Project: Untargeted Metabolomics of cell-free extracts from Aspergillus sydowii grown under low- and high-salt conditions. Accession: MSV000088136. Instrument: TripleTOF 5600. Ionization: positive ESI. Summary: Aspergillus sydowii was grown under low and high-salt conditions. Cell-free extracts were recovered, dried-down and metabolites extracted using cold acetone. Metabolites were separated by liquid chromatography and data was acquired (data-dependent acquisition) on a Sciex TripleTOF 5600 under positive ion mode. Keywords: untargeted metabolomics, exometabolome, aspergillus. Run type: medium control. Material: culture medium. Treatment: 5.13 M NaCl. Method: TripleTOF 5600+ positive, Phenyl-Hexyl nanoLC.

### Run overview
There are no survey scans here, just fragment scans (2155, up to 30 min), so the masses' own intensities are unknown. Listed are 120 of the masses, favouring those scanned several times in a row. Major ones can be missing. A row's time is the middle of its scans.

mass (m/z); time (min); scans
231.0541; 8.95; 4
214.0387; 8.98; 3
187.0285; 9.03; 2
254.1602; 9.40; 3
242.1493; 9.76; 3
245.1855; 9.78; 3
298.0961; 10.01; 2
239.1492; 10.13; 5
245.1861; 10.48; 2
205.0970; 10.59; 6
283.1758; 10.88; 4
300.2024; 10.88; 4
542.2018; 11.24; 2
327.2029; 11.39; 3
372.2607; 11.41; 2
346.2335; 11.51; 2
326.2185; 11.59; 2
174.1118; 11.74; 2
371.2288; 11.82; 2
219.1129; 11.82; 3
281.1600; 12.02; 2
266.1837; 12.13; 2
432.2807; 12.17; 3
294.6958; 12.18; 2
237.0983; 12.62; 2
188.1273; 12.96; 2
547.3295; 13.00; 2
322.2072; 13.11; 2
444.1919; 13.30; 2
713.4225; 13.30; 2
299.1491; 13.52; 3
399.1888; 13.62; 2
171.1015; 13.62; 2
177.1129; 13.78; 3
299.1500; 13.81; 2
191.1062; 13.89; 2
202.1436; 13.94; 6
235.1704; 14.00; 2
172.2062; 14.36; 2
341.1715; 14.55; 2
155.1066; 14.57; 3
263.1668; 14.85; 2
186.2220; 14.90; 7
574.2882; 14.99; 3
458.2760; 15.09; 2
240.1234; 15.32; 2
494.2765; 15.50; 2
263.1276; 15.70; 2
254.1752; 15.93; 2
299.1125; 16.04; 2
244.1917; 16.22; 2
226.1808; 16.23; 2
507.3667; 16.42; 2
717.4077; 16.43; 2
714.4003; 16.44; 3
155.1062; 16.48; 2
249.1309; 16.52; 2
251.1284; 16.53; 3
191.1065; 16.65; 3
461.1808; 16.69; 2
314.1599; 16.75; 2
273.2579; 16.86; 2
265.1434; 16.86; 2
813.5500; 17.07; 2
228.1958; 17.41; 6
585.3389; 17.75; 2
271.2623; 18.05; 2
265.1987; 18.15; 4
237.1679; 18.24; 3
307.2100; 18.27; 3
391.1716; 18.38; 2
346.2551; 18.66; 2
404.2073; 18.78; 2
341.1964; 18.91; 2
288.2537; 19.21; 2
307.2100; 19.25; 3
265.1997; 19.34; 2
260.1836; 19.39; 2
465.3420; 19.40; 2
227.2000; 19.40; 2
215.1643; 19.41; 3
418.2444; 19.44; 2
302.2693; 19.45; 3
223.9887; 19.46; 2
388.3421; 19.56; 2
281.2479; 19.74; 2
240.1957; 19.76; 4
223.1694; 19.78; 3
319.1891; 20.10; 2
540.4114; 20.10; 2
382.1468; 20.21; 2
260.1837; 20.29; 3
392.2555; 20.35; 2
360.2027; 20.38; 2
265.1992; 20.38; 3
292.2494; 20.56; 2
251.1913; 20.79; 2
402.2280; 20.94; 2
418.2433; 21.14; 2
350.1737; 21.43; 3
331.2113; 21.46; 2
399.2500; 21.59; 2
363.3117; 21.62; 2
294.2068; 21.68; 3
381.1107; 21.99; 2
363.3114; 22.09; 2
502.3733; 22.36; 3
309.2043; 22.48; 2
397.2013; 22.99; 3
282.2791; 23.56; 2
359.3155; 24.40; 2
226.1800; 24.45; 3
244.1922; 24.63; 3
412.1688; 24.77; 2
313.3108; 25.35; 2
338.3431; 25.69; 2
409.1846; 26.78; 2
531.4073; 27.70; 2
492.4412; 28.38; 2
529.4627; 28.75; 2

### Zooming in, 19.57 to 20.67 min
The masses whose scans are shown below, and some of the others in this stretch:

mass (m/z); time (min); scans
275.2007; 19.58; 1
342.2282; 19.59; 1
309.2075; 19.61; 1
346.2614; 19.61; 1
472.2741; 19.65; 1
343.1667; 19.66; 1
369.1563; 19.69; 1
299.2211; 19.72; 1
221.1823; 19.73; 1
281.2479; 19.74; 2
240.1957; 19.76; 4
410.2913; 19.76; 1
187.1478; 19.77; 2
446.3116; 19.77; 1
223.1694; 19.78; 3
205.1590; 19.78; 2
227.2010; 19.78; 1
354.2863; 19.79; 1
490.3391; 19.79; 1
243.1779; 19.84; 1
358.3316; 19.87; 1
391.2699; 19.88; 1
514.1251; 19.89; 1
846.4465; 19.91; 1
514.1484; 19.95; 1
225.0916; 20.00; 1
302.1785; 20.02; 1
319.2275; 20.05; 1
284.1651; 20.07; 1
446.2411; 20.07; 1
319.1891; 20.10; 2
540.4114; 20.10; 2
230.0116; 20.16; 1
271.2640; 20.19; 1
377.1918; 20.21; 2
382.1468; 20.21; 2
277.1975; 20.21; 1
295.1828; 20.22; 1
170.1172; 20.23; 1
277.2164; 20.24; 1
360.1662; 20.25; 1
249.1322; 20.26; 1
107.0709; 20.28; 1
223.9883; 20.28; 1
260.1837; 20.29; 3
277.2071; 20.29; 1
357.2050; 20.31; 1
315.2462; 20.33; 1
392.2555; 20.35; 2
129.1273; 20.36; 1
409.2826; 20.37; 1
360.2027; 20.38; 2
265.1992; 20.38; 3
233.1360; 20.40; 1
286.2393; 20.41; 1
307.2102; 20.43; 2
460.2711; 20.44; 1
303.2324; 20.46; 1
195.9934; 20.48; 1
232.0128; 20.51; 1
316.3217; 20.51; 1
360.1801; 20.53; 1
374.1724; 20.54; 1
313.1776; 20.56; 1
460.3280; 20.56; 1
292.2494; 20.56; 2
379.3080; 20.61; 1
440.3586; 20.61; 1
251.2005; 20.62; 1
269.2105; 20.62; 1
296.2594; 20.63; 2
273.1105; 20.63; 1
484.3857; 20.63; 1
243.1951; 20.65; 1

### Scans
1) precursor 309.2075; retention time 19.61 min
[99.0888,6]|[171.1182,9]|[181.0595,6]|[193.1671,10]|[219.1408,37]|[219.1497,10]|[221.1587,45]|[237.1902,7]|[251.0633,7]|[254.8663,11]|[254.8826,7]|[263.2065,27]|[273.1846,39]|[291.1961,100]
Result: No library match. Formula: undetermined.

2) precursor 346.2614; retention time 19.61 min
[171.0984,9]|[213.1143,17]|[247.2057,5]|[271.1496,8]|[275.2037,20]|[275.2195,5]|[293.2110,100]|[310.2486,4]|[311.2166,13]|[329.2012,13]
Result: Likely formula C18H32O5 ([M+NH4]+, ion C18H36NO5+). This scan alone may not settle the call. Confidence 0.76.
Annotated peaks:
  247.2057 = C17H27O+
  275.2037 = C18H27O2+
  293.2110 = C18H29O3+

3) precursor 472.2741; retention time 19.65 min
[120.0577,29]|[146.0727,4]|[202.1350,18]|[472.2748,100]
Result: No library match. Ranked ion formulas (unconfirmed): C20H42NO11+, score 0.24.

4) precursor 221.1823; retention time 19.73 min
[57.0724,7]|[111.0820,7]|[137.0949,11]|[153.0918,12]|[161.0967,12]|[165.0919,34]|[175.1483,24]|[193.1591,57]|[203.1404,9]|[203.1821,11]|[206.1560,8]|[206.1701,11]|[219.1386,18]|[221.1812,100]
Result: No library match. Formula: undetermined.

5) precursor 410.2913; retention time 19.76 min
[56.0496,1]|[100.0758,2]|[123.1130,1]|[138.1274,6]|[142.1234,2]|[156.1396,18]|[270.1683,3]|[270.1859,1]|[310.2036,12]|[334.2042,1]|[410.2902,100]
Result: Best ion formula, uncertain: C23H40NO5+. Confidence 0.58.
Annotated peaks:
  56.0496 = C3H6N+
  100.0758 = C5H10NO+
  138.1274 = C9H16N+
  142.1234 = C8H16NO+
  156.1396 = C9H18NO+
  310.2036 = C17H28NO4+
  410.2902 = C23H40NO5+ precursor

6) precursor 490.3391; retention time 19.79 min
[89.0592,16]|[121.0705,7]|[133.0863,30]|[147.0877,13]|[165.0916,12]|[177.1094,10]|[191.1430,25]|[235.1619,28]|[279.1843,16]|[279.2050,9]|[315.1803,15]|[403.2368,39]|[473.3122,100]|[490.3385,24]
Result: Best ion formula, uncertain: C26H44N5O4+. Confidence 0.64.
Annotated peaks:
  147.0877 = C4H11N4O2+
  165.0916 = C10H13O2+
  191.1430 = C13H19O+
  279.2050 = C11H27N4O4+
  403.2368 = C21H31N4O4+
  473.3122 = C26H41N4O4+
  490.3385 = C26H44N5O4+ precursor

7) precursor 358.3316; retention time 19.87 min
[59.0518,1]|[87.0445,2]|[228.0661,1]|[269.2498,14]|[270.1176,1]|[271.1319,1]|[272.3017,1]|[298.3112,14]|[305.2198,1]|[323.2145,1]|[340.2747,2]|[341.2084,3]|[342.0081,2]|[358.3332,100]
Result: The ion is C21H44NO3+. Confidence 0.92.
Annotated peaks:
  87.0445 = C4H7O2+
  269.2498 = C17H33O2+
  298.3112 = C19H40NO+
  358.3332 = C21H44NO3+ precursor

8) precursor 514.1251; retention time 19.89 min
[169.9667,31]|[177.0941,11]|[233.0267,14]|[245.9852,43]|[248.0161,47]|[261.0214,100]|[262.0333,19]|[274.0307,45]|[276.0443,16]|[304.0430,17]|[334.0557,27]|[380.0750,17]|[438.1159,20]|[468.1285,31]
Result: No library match. Ranked ion formulas (unconfirmed): C22H25N3NaO8S+, score 0.12.

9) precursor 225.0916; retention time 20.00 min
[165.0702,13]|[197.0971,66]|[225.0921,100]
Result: The ion is C15H13O2+. Confidence 1.00.
Annotated peaks:
  165.0702 = C13H9+
  197.0971 = C14H13O+
  225.0921 = C15H13O2+ precursor

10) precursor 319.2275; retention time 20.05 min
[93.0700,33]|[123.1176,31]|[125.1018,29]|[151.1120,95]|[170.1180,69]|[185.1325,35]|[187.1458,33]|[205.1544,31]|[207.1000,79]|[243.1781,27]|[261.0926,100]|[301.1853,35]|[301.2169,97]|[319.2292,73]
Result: Likely formula C20H30O3 ([M+H]+, ion C20H31O3+).

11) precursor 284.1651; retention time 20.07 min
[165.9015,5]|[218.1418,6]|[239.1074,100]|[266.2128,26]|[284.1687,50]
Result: Best ion formula, uncertain: C18H22NO2+. Confidence 0.89.
Annotated peaks:
  239.1074 = C16H15O2+
  284.1687 = C18H22NO2+ precursor

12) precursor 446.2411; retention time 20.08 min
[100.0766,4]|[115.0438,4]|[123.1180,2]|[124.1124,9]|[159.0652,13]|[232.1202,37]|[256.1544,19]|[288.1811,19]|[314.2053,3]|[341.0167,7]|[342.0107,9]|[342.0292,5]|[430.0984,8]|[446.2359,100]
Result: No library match. Formula: undetermined. Fragments with one fitting formula: 124.1124 C8H14N+, 123.1180 C9H15+.

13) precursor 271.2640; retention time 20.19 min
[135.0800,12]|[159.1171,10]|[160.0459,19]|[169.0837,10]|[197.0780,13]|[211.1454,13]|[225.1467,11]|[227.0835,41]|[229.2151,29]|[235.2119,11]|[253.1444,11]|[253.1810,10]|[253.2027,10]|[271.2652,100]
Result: Best ion formula, uncertain: C17H35O2+.

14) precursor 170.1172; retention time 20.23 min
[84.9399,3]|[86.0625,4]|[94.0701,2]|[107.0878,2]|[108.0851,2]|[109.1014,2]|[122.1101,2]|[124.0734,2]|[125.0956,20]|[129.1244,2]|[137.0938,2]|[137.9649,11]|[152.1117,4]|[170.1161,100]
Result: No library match. Formula: undetermined. Losses from the precursor: CH3NO to 125.0956. Fragments with one fitting formula: 109.1014 C8H13+.

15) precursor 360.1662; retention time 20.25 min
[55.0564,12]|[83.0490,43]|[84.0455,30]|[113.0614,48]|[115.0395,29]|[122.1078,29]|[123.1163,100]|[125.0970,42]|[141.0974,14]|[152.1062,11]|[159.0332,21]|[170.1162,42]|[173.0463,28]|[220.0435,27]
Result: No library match. Formula: undetermined. Fragments with one fitting formula: 115.0395 C5H7O3+, 84.0455 C4H6NO+. Often a marker: 84.0455 (glutamate or glutamine fragment); isomers are possible.

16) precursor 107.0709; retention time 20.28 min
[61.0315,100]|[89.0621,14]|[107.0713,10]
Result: Best ion formula, uncertain: C4H11O3+. This scan alone may not settle the call. Some main peaks are unassigned, so the spectrum may be mixed.

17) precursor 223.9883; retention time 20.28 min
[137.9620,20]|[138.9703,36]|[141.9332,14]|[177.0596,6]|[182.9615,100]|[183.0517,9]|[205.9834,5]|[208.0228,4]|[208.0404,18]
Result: Likely inorganic or metal-containing ion. Confidence 0.80.

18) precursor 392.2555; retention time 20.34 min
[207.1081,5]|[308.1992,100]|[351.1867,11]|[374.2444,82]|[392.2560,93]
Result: Likely formula C21H33N3O4 ([M+H]+, ion C21H34N3O4+). Confidence 0.98. Class: Benzene and substituted derivatives.
Annotated peaks:
  308.1992 = C16H26N3O3+
  374.2444 = C21H32N3O3+
  392.2560 = C21H34N3O4+ precursor
Structure candidates for C21H33N3O4 [M+H]+, most likely first:
  CC(C)(C)C(=O)Nc1cc(NC(=O)C(C)(C)C)c(O)c(NC(=O)C(C)(C)C)c1 (in silico), p=0.04
  CC(C)CC(=O)Nc1cc(NC(=O)CC(C)C)c(O)c(NC(=O)CC(C)C)c1 (in silico), p=0.04
  CCCCC(=O)Nc1cc(NC(=O)CCCC)c(O)c(NC(=O)CCCC)c1 (in silico), p=0.03
  not listed, p=0.89

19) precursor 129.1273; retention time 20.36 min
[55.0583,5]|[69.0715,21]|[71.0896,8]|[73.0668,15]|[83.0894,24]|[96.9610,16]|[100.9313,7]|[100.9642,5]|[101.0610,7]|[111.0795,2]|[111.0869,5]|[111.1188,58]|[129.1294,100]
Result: Best ion formula, uncertain: C8H17O+. Possibly formed in the source.

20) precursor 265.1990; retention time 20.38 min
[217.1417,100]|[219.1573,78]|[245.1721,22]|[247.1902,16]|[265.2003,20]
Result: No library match. Formula: undetermined. Losses from the precursor: H2O to 247.1902, C2H6O to 219.1573.

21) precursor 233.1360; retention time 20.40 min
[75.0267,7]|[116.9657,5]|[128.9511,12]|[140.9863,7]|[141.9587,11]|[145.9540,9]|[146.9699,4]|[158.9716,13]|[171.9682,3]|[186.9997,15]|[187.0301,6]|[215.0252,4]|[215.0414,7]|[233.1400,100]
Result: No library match. Formula: undetermined.

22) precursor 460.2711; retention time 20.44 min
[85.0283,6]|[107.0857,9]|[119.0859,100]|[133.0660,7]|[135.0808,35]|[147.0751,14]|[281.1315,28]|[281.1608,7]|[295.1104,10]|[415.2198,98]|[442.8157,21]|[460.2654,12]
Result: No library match. Formula: undetermined. Fragments with one fitting formula: 119.0859 C9H11+, 107.0857 C8H11+, 85.0283 C4H5O2+.

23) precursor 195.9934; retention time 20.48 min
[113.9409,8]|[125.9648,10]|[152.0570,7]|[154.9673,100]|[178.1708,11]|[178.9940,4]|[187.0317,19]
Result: Likely inorganic or metal-containing ion. Confidence 0.80.

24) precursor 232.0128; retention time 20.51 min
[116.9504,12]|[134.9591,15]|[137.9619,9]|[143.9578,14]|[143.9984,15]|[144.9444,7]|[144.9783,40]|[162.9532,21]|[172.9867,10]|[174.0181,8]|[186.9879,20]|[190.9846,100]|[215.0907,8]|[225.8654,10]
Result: Likely inorganic or metal-containing ion. Confidence 0.80.

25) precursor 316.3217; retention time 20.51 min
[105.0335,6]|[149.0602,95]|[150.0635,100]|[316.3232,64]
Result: The ion is C19H42NO2+.

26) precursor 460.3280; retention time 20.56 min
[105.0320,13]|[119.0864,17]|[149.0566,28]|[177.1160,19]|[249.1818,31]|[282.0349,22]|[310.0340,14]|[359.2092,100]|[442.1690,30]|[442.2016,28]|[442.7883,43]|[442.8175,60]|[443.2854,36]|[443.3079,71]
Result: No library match. Formula: undetermined. Fragments with one fitting formula: 119.0864 C9H11+.

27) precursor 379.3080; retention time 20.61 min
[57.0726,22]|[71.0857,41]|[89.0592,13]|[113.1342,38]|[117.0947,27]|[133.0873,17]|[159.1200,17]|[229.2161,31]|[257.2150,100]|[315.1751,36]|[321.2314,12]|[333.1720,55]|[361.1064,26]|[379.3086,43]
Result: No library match. Formula: undetermined. Fragments with one fitting formula: 89.0592 C4H9O2+, 71.0857 C5H11+.

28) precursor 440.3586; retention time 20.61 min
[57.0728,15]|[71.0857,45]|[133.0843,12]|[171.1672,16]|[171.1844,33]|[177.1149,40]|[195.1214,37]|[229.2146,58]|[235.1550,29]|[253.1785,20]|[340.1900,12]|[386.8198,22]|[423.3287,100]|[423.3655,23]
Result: Best ion formula, uncertain: C22H50NO7+.

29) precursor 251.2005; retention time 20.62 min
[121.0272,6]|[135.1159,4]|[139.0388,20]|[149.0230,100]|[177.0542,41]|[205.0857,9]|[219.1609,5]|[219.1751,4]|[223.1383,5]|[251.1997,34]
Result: The ion is C16H27O2+. This ion alone may not settle the call. Some main peaks are unassigned, so the spectrum may be mixed.

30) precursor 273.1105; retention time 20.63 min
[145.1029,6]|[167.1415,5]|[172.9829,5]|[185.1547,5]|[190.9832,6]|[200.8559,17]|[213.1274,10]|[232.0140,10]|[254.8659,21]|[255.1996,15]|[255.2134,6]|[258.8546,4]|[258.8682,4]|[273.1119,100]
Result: The ion is C14H18NaO4+. This ion alone may not settle the call.

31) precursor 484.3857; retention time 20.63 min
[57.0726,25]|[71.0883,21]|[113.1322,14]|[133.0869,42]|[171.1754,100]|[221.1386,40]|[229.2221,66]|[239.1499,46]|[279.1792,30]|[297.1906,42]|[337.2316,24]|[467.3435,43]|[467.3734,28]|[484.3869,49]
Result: Likely formula C24H50O8 ([M+NH4]+, ion C24H54NO8+). Confidence 0.79.
Annotated peaks:
  113.1322 = C8H17+
  133.0869 = C6H13O3+
  171.1754 = C11H23O+
  221.1386 = C10H21O5+
  239.1499 = C10H23O6+
  297.1906 = C13H29O7+
  484.3869 = C24H54NO8+ precursor
Structure candidates for C24H50O8 [M+NH4]+, most likely first:
  CCCCCCCCCCOCCOCCOCCOCCOCCOCCOCCO, p=0.46
  CCCCCCCCCCC(O)COCCOCCOCCOCCOCCOCCO, p=0.09
  not listed, p=0.45

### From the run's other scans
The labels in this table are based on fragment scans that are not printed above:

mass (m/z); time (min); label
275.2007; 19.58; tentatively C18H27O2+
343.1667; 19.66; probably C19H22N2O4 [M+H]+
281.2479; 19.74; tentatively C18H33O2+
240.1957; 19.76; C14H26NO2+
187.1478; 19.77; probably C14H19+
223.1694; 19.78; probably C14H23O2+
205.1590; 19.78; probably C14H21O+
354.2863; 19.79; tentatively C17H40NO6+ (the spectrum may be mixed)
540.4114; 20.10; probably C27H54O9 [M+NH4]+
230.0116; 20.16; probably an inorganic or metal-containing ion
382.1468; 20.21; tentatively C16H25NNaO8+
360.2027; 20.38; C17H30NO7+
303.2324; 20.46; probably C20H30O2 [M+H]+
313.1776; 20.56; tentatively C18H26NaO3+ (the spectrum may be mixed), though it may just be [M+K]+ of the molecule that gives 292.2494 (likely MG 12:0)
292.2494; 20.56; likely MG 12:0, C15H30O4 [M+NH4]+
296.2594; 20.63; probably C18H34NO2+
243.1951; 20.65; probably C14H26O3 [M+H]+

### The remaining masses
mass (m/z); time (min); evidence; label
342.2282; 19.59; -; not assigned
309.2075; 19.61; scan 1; not assigned
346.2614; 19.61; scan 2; probably C18H32O5 [M+NH4]+
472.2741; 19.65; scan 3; not assigned
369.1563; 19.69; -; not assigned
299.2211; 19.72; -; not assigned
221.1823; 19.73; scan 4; not assigned
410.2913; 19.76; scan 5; tentatively C23H40NO5+
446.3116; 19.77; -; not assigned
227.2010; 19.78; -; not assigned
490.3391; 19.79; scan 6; tentatively C26H44N5O4+
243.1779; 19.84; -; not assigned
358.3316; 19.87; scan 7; C21H44NO3+
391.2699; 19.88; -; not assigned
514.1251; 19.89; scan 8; not assigned
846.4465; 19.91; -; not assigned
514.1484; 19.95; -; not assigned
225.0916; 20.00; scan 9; C15H13O2+
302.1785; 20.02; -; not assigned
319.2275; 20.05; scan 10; probably C20H30O3 [M+H]+
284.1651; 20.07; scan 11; tentatively C18H22NO2+
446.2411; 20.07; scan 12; not assigned
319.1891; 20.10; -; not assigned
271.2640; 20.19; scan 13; tentatively C17H35O2+
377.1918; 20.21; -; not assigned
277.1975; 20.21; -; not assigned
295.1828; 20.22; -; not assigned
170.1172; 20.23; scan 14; not assigned
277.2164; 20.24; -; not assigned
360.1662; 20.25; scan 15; not assigned
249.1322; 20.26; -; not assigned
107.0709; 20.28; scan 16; tentatively C4H11O3+ (the spectrum may be mixed)
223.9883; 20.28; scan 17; probably an inorganic or metal-containing ion
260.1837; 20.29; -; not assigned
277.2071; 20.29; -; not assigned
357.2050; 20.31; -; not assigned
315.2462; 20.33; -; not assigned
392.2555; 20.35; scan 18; probably C21H33N3O4 [M+H]+
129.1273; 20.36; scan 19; tentatively C8H17O+
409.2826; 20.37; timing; probably [M+NH4]+ of the molecule that gives 392.2555 (C21H33N3O4)
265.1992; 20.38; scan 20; not assigned
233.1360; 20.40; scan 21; not assigned
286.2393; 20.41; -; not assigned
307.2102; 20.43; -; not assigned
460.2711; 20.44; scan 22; not assigned
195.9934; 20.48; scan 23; probably an inorganic or metal-containing ion
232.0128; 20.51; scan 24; probably an inorganic or metal-containing ion
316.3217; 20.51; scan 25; probably C19H42NO2+
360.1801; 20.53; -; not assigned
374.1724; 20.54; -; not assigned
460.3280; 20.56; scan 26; not assigned
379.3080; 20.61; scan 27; not assigned
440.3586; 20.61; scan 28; tentatively C22H50NO7+
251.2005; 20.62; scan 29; probably C16H27O2+ (the spectrum may be mixed)
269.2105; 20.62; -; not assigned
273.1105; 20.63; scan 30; probably C14H18NaO4+
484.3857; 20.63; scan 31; probably C24H50O8 [M+NH4]+

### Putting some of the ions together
- At 20.35 min, 2 masses probably come from one molecule, C21H33N3O4: 392.2555 [M+H]+ and 409.2826 [M+NH4]+.